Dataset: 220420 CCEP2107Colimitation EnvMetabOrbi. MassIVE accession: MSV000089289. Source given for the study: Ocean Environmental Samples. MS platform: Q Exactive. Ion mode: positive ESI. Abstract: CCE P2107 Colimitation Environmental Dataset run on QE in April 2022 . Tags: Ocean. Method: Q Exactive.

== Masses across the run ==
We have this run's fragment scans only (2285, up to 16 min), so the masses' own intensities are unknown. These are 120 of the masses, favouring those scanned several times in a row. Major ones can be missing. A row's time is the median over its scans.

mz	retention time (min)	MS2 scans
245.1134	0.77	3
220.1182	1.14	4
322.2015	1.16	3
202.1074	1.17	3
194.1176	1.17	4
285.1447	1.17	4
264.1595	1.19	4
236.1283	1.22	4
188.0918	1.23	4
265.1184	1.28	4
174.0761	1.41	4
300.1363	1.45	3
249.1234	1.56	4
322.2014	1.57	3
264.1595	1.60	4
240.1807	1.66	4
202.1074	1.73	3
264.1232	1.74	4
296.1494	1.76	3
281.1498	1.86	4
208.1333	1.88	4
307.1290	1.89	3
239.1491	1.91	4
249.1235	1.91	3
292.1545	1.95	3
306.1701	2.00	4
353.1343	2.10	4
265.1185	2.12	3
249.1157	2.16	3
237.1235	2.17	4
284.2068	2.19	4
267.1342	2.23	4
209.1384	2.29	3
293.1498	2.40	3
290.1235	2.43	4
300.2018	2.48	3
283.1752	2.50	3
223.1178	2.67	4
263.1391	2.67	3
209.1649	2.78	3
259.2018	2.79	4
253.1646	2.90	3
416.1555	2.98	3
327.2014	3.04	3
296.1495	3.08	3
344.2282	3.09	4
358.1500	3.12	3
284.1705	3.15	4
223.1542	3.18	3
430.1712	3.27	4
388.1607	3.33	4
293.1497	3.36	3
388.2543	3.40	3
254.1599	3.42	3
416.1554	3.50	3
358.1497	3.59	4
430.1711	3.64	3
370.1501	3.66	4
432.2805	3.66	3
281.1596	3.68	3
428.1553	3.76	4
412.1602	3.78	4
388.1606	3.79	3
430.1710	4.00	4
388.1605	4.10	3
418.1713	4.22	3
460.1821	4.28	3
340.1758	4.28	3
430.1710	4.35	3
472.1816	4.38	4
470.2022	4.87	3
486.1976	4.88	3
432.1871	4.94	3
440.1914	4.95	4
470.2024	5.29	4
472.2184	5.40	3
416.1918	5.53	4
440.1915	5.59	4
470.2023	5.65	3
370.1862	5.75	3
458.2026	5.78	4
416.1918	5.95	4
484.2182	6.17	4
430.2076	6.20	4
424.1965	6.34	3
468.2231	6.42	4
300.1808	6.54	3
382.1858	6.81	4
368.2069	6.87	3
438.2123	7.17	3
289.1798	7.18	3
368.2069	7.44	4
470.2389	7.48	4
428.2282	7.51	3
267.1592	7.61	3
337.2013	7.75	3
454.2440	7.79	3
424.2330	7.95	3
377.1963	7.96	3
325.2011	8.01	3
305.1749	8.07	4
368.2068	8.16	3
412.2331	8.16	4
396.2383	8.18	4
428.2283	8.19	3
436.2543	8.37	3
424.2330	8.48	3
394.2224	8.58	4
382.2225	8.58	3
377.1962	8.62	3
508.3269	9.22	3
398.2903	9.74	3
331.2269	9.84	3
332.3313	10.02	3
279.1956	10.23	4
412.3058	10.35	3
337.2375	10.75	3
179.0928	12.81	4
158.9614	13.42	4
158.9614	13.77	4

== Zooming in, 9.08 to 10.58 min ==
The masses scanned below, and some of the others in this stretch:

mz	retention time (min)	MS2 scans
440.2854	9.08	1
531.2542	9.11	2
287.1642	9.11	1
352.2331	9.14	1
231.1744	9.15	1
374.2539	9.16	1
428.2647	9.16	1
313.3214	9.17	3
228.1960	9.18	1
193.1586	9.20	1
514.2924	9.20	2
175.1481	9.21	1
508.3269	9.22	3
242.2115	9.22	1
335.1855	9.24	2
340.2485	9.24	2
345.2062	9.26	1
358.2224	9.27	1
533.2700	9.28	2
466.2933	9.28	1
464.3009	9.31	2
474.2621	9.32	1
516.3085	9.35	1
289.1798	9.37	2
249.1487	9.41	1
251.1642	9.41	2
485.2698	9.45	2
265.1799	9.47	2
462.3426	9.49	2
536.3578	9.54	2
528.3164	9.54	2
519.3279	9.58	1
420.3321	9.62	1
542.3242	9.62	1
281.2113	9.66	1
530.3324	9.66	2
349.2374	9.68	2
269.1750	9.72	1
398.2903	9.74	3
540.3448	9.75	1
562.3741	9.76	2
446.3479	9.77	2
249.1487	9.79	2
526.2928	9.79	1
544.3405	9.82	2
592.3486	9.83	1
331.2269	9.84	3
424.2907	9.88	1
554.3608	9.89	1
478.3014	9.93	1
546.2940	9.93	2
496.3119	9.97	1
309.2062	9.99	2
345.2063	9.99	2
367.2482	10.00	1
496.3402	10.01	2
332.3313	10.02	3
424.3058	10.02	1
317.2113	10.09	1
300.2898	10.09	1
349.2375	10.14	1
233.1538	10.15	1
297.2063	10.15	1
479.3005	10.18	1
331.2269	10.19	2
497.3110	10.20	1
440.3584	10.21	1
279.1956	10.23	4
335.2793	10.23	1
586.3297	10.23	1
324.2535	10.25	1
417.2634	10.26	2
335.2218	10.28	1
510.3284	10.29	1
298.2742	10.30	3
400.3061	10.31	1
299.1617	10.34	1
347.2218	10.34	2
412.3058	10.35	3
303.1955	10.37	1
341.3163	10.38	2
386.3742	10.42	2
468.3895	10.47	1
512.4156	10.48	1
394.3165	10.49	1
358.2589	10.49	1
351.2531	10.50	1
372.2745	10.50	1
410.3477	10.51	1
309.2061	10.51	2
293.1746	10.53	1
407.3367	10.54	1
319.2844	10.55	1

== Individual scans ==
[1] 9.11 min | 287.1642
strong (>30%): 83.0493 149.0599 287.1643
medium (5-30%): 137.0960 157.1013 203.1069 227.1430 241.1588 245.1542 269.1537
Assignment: Composition C18H23O3+; not identified further.
Fragment ions:
83.0493 C5H7O+
137.0960 C9H13O+ (C9H10O2 lost)
149.0599 C9H9O2+ (C9H14O lost)
157.1013 C12H13+ (C6H10O3 lost)
203.1069 C13H15O2+ (C5H8O lost)
227.1430 C16H19O+ (C2H4O2 lost)
241.1588 C17H21O+ (CH2O2 lost)
245.1542 C16H21O2+ (C2H2O lost)
269.1537 C18H21O2+ (H2O lost)
287.1643 C18H23O3+ precursor

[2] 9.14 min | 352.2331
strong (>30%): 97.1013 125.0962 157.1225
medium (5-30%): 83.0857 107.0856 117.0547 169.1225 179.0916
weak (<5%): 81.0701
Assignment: Likely formula C16H30O7 ([M+NH4]+, ion C16H34NO7+).
Fragment ions:
83.0857 C6H11+
97.1013 C7H13+
107.0856 C8H11+
117.0547 C5H9O3+
125.0962 C8H13O+
157.1225 C9H17O2+ (C7H17NO5 lost)
169.1225 C10H17O2+
179.0916 C7H15O5+ (C9H19NO2 lost)

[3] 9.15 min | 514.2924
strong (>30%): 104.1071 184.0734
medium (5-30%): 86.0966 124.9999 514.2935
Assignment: Fragments are those of a lysophosphatidylcholine. Mass fits LPC 18:5, C26H44NO7P, as [M+H]+. The chain is known only by its carbons and double bonds.
Fragment ions:
86.0966 C5H12N+
104.1071 C5H14NO+
124.9999 C2H6O4P+
184.0734 C5H15NO4P+
514.2935 C26H45NO7P+ precursor

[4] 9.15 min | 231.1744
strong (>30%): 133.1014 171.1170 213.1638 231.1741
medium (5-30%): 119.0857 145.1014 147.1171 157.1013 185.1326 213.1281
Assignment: Composition C16H23O+; not identified further.
Fragment ions:
119.0857 C9H11+ (C7H12O lost)
133.1014 C10H13+ (C6H10O lost)
145.1014 C11H13+ (C5H10O lost)
147.1171 C11H15+ (C5H8O lost)
157.1013 C12H13+ (C4H10O lost)
171.1170 C13H15+ (C3H8O lost)
185.1326 C14H17+ (C2H6O lost)
213.1638 C16H21+ (H2O lost)
231.1741 C16H23O+ precursor

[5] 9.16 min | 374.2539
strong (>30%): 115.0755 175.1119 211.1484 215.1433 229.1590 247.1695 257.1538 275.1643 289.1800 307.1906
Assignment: Likely formula C19H32O6 ([M+NH4]+, ion C19H36NO6+).
Fragment ions:
115.0755 C6H11O2+
175.1119 C12H15O+
211.1484 C16H19+
229.1590 C16H21O+
247.1695 C16H23O2+
257.1538 C17H21O2+
275.1643 C17H23O3+
289.1800 C18H25O3+
307.1906 C18H27O4+

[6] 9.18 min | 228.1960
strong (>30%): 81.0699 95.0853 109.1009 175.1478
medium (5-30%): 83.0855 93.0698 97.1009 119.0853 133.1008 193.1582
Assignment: Composition C13H26NO2+; not identified further. Likely class: Fatty Acyls.
Fragment ions:
81.0699 C6H9+ (C7H17NO2 lost)
83.0855 C6H11+ (C7H15NO2 lost)
93.0698 C7H9+
95.0853 C7H11+ (C6H15NO2 lost)
97.1009 C7H13+ (C6H13NO2 lost)
109.1009 C8H13+ (C5H13NO2 lost)
119.0853 C9H11+
133.1008 C10H13+
175.1478 C13H19+ (2 H2O + NH3 lost)
193.1582 C13H21O+ (H2O + NH3 lost)

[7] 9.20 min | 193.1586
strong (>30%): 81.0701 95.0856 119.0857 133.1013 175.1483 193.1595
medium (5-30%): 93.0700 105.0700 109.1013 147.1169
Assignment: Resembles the [M+H-H2O]+ spectrum of FA 14:1 (m/z 209.1900); the precursor differs by -CH4. (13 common, 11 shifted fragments) Ion formula C13H21O+. The formula is firmer than the structure.
Fragment ions:
81.0701 C6H9+ (C7H12O lost)
93.0700 C7H9+ (C6H12O lost)
95.0856 C7H11+ (C6H10O lost)
105.0700 C8H9+ (C5H12O lost)
109.1013 C8H13+ (C5H8O lost)
119.0857 C9H11+ (C4H10O lost)
133.1013 C10H13+ (C3H8O lost)
147.1169 C11H15+ (C2H6O lost)
175.1483 C13H19+ (H2O lost)
193.1595 C13H21O+ precursor

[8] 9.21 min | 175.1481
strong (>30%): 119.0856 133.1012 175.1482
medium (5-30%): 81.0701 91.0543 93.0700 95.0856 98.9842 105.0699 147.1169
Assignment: Composition C13H19+; not identified further.
Possible structures for C13H20O [M+H-H2O]+ (probability):
2,5,5-trimethyl-1,3,6,7-tetrahydronaphthalen-2-ol, CC1(O)CC=C2C(=CCCC2(C)C)C1 (12%)
CC1=CC2=CC(O)CC(C)(C)C2CC1 (in silico) (3%)
other (85%)
Fragment ions:
81.0701 C6H9+ (C7H10 lost)
91.0543 C7H7+ (C6H12 lost)
93.0700 C7H9+ (C6H10 lost)
95.0856 C7H11+ (C6H8 lost)
105.0699 C8H9+ (C5H10 lost)
119.0856 C9H11+ (C4H8 lost)
133.1012 C10H13+ (C3H6 lost)
147.1169 C11H15+ (C2H4 lost)
175.1482 C13H19+ precursor

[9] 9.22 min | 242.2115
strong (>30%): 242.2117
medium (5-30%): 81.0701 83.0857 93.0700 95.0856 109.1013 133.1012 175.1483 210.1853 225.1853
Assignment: Composition C14H28NO2+; not identified further.
Fragment ions:
81.0701 C6H9+ (C8H19NO2 lost)
83.0857 C6H11+ (C8H17NO2 lost)
93.0700 C7H9+
95.0856 C7H11+ (C7H17NO2 lost)
109.1013 C8H13+ (C6H15NO2 lost)
133.1012 C10H13+
175.1483 C13H19+
210.1853 C13H24NO+ (CH4O lost)
225.1853 C14H25O2+ (NH3 lost)
242.2117 C14H28NO2+ precursor

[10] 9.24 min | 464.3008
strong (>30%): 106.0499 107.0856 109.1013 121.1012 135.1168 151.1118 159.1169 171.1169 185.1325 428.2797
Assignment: Composition C26H42NO6+; not identified further.
Fragment ions:
106.0499 C3H8NO3+
107.0856 C8H11+
109.1013 C8H13+
121.1012 C9H13+
135.1168 C10H15+
151.1118 C10H15O+
159.1169 C12H15+
171.1169 C13H15+
185.1325 C14H17+
428.2797 C26H38NO4+ (2 H2O lost)

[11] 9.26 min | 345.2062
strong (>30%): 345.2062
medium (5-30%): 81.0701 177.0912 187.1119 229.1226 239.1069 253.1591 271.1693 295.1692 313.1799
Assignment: Composition C21H29O4+; not identified further.
Fragment ions:
81.0701 C6H9+
177.0912 C11H13O2+ (C10H16O2 lost)
187.1119 C13H15O+ (C8H14O3 lost)
229.1226 C15H17O2+ (C6H12O2 lost)
253.1591 C18H21O+ (C3H8O3 lost)
271.1693 C18H23O2+ (C3H6O2 lost)
295.1692 C20H23O2+
313.1799 C20H25O3+ (CH4O lost)
345.2062 C21H29O4+ precursor

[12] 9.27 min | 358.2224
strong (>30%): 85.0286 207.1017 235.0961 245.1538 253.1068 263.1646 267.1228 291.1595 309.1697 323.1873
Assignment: Likely formula C18H28O6 ([M+NH4]+, ion C18H32NO6+).
Fragment ions:
85.0286 C4H5O2+
245.1538 C16H21O2+
263.1646 C16H23O3+
291.1595 C17H23O4+
309.1697 C17H25O5+

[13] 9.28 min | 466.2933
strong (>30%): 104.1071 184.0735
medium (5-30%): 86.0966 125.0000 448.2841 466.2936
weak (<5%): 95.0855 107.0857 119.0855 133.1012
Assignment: Fragments are those of a lysophosphatidylcholine. Mass fits LPC 14:1, C22H44NO7P, as [M+H]+.
Fragment ions:
86.0966 C5H12N+
104.1071 C5H14NO+
119.0855 C9H11+
125.0000 C2H6O4P+
184.0735 C5H15NO4P+
466.2936 C22H45NO7P+ precursor

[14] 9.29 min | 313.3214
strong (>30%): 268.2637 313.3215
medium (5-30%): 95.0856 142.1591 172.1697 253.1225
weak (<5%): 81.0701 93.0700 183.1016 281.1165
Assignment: Likely formula C19H40N2O ([M+H]+, ion C19H41N2O+).
Fragment ions:
81.0701 C6H9+
93.0700 C7H9+
95.0856 C7H11+
142.1591 C9H20N+ (C10H21NO lost)
172.1697 C10H22NO+ (C9H19N lost)
268.2637 C17H34NO+ (C2H7N lost)
313.3215 C19H41N2O+ precursor

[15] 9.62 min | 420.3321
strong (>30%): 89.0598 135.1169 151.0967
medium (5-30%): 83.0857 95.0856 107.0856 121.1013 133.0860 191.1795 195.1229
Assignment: Likely formula C22H42O6 ([M+NH4]+, ion C22H46NO6+).
Fragment ions:
83.0857 C6H11+
95.0856 C7H11+
107.0856 C8H11+
121.1013 C9H13+
135.1169 C10H15+
151.0967 C6H15O4+
191.1795 C14H23+
195.1229 C8H19O5+

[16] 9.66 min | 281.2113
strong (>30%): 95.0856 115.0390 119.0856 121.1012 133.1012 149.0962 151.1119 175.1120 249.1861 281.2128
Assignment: Composition C17H29O3+; not identified further.
Fragment ions:
95.0856 C7H11+ (C10H18O3 lost)
115.0390 C5H7O3+ (C12H22 lost)
119.0856 C9H11+ (C8H18O3 lost)
121.1012 C9H13+ (C8H16O3 lost)
133.1012 C10H13+ (C7H16O3 lost)
149.0962 C10H13O+ (C7H16O2 lost)
151.1119 C10H15O+ (C7H14O2 lost)
281.2128 C17H29O3+ precursor

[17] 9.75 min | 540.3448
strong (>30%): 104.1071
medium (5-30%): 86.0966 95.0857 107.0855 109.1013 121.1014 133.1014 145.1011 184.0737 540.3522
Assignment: Composition C29H51NO6P+; not identified further. This scan alone may not settle the call.
Fragment ions:
86.0966 C5H12N+
95.0857 C7H11+
104.1071 C5H14NO+
107.0855 C8H11+
109.1013 C8H13+
121.1014 C9H13+
133.1014 C10H13+
145.1011 C11H13+
184.0737 C5H15NO4P+

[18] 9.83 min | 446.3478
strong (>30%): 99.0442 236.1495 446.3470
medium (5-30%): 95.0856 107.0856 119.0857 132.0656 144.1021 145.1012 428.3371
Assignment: lyso-DGTS or lyso-DGTA betaine lipid; LDGTS 14:0; C24H47NO6; [M+H]+.
Fragment ions:
95.0856 C7H11+
99.0442 C5H7O2+
107.0856 C8H11+
119.0857 C9H11+
132.0656 C5H10NO3+
144.1021 C7H14NO2+
145.1012 C11H13+
236.1495 C10H22NO5+
428.3371 C24H46NO5+ (H2O lost)
446.3470 C24H48NO6+ precursor

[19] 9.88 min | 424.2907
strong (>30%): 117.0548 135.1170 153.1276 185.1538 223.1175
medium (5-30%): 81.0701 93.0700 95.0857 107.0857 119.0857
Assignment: Likely formula C20H38O8 ([M+NH4]+, ion C20H42NO8+).
Fragment ions:
81.0701 C6H9+
93.0700 C7H9+
95.0857 C7H11+
107.0857 C8H11+
117.0548 C5H9O3+
119.0857 C9H11+
135.1170 C10H15+
153.1276 C10H17O+
185.1538 C11H21O2+
223.1175 C9H19O6+

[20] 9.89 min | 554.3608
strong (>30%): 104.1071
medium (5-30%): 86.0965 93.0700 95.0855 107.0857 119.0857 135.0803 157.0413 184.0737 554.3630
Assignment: Ranked ion formulas (unconfirmed): C30H53NO6P+, score 0.67. Top candidate: [M+H]+ of C30H52NO6P. If C30H53NO6P+: fragment formulas: 184.0737 C5H15NO4P+, 135.0803 C9H11O+, 119.0857 C9H11+, 107.0857 C8H11+, 104.1071 C5H14NO+, 95.0855 C7H11+, 93.0700 C7H9+, 86.0965 C5H12N+.

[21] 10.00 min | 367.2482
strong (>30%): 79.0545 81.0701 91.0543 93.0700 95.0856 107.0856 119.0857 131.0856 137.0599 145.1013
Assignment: Composition C21H35O5+; not identified further.
Fragment ions:
79.0545 C6H7+
81.0701 C6H9+
91.0543 C7H7+
93.0700 C7H9+
95.0856 C7H11+
107.0856 C8H11+
119.0857 C9H11+
131.0856 C10H11+
137.0599 C8H9O2+
145.1013 C11H13+

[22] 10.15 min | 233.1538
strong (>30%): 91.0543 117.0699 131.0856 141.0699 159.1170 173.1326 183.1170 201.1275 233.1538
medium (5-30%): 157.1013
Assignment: Composition C15H21O2+; not identified further.
Fragment ions:
91.0543 C7H7+ (C8H14O2 lost)
117.0699 C9H9+ (C6H12O2 lost)
131.0856 C10H11+ (C5H10O2 lost)
157.1013 C12H13+ (C3H8O2 lost)
159.1170 C12H15+ (C3H6O2 lost)
173.1326 C13H17+ (C2H4O2 lost)
183.1170 C14H15+
201.1275 C14H17O+ (CH4O lost)
233.1538 C15H21O2+ precursor

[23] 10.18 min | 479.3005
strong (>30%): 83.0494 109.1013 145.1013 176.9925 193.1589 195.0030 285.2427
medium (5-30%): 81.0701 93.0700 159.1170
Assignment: Composition C27H43O7+; not identified further.
Fragment ions:
81.0701 C6H9+
83.0494 C5H7O+
93.0700 C7H9+
109.1013 C8H13+
145.1013 C11H13+
159.1170 C12H15+
193.1589 C13H21O+
285.2427 C17H33O3+ (C10H10O4 lost)

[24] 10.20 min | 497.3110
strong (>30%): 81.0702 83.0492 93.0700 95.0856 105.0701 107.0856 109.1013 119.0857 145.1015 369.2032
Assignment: Composition C27H45O8+; not identified further.
Fragment ions:
81.0702 C6H9+
83.0492 C5H7O+
93.0700 C7H9+
95.0856 C7H11+
105.0701 C8H9+
107.0856 C8H11+
109.1013 C8H13+
119.0857 C9H11+
145.1015 C11H13+

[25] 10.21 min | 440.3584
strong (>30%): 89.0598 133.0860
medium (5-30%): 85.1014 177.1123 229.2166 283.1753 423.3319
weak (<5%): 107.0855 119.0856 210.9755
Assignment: Likely formula C22H46O7 ([M+NH4]+, ion C22H50NO7+).
Possible structures for C22H46O7 [M+NH4]+ (probability):
CCCCCCCCCCOCCOCCOCCOCCOCCOCCO (44%)
CC(C)CCCCCCCOCCOCCOCCOCCOCCOCCO (5%)
other (51%)
Fragment ions:
85.1014 C6H13+
89.0598 C4H9O2+
107.0855 C8H11+
119.0856 C9H11+
133.0860 C6H13O3+
177.1123 C8H17O4+
229.2166 C14H29O2+
283.1753 C12H27O7+ (C10H23N lost)
423.3319 C22H47O7+ (NH3 lost)

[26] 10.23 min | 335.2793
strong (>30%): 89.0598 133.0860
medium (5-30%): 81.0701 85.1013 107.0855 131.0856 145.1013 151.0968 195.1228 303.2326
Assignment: Likely formula C18H38O5 ([M+H]+, ion C18H39O5+).
Possible structures for C18H38O5 [M+H]+ (probability):
2-[2-[2-(2-decoxyethoxy)ethoxy]ethoxy]ethanol, CCCCCCCCCCOCCOCCOCCOCCO (18%)
other (82%)
Fragment ions:
81.0701 C6H9+
85.1013 C6H13+
107.0855 C8H11+
131.0856 C10H11+
145.1013 C11H13+
151.0968 C6H15O4+ (C12H24O lost)
195.1228 C8H19O5+ (C10H20 lost)

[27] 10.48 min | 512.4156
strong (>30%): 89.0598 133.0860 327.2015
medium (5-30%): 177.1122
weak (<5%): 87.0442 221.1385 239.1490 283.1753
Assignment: Likely formula C26H54O8 ([M+NH4]+, ion C26H58NO8+).
Fragment ions:
89.0598 C4H9O2+
133.0860 C6H13O3+
177.1122 C8H17O4+
239.1490 C10H23O6+
327.2015 C14H31O8+ (C12H27N lost)

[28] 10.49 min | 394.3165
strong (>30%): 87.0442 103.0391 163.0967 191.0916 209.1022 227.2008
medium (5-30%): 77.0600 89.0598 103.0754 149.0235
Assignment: Likely formula C20H40O6 ([M+NH4]+, ion C20H44NO6+).
Possible structures for C20H40O6 [M+NH4]+ (probability):
CCCCCCCCCCCCOC(=O)COCCOCCOCCO (in silico) (10%)
2-[2-[2-(2-dodecoxyethoxy)ethoxy]ethoxy]acetic acid, CCCCCCCCCCCCOCCOCCOCCOCC(=O)O (4%)
other (86%)
Fragment ions:
77.0600 C3H9O2+
87.0442 C4H7O2+
89.0598 C4H9O2+
103.0391 C4H7O3+
103.0754 C5H11O2+
163.0967 C7H15O4+
191.0916 C8H15O5+
209.1022 C8H17O6+ (C12H27N lost)

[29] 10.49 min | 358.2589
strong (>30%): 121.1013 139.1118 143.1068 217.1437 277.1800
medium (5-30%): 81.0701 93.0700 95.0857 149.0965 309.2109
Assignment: Composition C19H36NO5+; not identified further.
Fragment ions:
81.0701 C6H9+
93.0700 C7H9+
95.0857 C7H11+
121.1013 C9H13+
139.1118 C9H15O+
143.1068 C8H15O2+
149.0965 C10H13O+
217.1437 C11H21O4+ (C8H15NO lost)
277.1800 C17H25O3+

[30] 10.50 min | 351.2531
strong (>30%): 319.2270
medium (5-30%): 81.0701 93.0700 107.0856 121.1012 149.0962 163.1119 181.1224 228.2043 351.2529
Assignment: Likely formula C21H34O4 ([M+H]+, ion C21H35O4+).
Fragment ions:
81.0701 C6H9+
93.0700 C7H9+
107.0856 C8H11+
121.1012 C9H13+
149.0962 C10H13O+
163.1119 C11H15O+ (C10H20O3 lost)
181.1224 C11H17O2+ (C10H18O2 lost)
319.2270 C20H31O3+ (CH4O lost)
351.2529 C21H35O4+ precursor

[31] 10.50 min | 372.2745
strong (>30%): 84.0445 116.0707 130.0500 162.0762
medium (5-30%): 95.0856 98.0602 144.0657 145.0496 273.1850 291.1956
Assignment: Likely formula C20H37NO5 ([M+H]+, ion C20H38NO5+).
Fragment ions:
84.0445 C4H6NO+
95.0856 C7H11+
98.0602 C5H8NO+
116.0707 C5H10NO2+
130.0500 C5H8NO3+
144.0657 C6H10NO3+
145.0496 C6H9O4+
162.0762 C6H12NO4+
273.1850 C18H25O2+
291.1956 C18H27O3+

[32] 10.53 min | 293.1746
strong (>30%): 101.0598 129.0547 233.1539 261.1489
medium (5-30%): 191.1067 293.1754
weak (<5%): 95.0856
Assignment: Likely formula C17H24O4 ([M+H]+, ion C17H25O4+).
Possible structures for C17H24O4 [M+H]+ (probability):
COC(=O)CCCC(=O)c1cc(C(C)C)c(OC)cc1C (11%)
methyl 5-(4-ethoxy-2,3,6-trimethylphenyl)-5-oxopentanoate, CCOc1cc(C)c(C(=O)CCCC(=O)OC)c(C)c1C (6%)
other (83%)
Fragment ions:
101.0598 C5H9O2+ (C12H16O2 lost)
129.0547 C6H9O3+ (C11H16O lost)
191.1067 C12H15O2+ (C5H10O2 lost)
233.1539 C15H21O2+ (C2H4O2 lost)
261.1489 C16H21O3+ (CH4O lost)
293.1754 C17H25O4+ precursor

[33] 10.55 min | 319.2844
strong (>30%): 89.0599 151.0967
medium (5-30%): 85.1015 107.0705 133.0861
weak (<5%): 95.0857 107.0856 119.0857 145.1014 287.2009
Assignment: C18H38O4, [M+H]+: Triethylene Glycol Monododecyl Ether or an isomer (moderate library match). CCCCCCCCCCCCOCCOCCOCCO The spectrum does not place double bonds or branches.
Fragment ions:
85.1015 C6H13+
107.0705 C4H11O3+
151.0967 C6H15O4+ (C12H24 lost)

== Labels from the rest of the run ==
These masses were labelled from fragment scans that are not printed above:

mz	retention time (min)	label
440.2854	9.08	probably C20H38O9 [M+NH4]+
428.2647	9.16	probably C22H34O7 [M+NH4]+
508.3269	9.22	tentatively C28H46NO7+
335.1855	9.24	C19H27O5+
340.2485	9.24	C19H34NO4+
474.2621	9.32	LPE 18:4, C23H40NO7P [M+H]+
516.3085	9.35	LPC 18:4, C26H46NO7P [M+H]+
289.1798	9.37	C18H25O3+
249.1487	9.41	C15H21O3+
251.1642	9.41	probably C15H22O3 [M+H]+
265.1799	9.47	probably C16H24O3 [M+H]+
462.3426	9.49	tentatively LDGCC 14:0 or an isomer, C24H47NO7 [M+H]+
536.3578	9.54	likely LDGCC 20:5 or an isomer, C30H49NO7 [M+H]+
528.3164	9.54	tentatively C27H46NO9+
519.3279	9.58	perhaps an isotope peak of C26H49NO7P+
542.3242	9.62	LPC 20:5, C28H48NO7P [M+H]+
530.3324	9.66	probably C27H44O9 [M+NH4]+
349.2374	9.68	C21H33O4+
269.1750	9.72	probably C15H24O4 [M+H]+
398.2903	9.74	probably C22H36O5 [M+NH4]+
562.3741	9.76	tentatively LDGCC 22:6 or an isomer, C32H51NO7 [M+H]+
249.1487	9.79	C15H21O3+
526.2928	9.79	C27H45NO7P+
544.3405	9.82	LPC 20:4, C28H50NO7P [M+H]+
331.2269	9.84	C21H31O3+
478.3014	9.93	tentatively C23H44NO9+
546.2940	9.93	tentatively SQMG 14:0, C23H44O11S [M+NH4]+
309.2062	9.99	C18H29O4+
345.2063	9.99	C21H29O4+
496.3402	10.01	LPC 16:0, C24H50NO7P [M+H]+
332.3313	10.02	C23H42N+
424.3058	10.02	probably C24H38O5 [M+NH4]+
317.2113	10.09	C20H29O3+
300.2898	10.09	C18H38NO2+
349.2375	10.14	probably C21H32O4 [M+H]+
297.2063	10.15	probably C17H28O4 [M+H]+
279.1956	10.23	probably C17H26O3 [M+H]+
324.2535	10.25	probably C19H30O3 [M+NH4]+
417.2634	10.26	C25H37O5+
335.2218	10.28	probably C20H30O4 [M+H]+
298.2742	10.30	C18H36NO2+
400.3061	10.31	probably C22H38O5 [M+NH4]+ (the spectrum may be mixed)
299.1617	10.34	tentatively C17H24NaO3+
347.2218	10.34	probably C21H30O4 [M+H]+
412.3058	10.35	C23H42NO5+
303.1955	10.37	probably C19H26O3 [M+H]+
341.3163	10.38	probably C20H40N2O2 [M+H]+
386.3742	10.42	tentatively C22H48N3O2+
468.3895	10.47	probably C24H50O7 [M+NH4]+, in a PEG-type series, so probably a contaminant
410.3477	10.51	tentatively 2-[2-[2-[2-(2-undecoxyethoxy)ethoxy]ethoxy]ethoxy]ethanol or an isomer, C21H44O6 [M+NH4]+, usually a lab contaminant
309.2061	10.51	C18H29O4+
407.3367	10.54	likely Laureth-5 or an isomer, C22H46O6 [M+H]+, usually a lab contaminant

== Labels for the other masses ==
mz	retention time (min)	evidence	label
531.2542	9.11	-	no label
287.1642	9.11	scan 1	C18H23O3+
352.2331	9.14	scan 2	probably C16H30O7 [M+NH4]+
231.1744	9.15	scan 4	C16H23O+
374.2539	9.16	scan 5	probably C19H32O6 [M+NH4]+
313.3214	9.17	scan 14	probably C19H40N2O [M+H]+
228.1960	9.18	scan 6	C13H26NO2+
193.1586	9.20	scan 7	C13H21O+
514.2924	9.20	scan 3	LPC 18:5, C26H44NO7P [M+H]+
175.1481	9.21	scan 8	C13H19+
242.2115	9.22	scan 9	C14H28NO2+
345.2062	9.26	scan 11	C21H29O4+
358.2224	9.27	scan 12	probably C18H28O6 [M+NH4]+
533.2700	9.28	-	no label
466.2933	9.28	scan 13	LPC 14:1, C22H44NO7P [M+H]+
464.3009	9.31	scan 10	C26H42NO6+
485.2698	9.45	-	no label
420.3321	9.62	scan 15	probably C22H42O6 [M+NH4]+
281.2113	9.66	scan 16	C17H29O3+
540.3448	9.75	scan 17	probably C29H51NO6P+
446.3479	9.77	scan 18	LDGTS 14:0, C24H47NO6 [M+H]+
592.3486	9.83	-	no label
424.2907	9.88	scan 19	probably C20H38O8 [M+NH4]+
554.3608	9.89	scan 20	no label
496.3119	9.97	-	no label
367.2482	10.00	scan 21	C21H35O5+
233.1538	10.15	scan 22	C15H21O2+
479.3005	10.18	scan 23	C27H43O7+
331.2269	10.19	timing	probably [M+H-H2O]+ of the molecule that gives 349.2375 (C21H32O4)
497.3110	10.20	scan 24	C27H45O8+
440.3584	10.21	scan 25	probably C22H46O7 [M+NH4]+
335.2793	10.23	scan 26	probably C18H38O5 [M+H]+
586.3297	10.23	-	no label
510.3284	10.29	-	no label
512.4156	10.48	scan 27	probably C26H54O8 [M+NH4]+, in a PEG-type series, so probably a contaminant
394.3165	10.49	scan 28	probably C20H40O6 [M+NH4]+
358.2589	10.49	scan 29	C19H36NO5+
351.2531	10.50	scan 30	probably C21H34O4 [M+H]+
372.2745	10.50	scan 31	probably C20H37NO5 [M+H]+
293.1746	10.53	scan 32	probably C17H24O4 [M+H]+
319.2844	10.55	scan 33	tentatively Triethylene Glycol Monododecyl Ether or an isomer, C18H38O4 [M+H]+, usually a lab contaminant

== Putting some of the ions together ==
- At 10.14 min, 2 masses probably come from one molecule, C21H32O4: 349.2375 [M+H]+ and 331.2269 [M+H-H2O]+.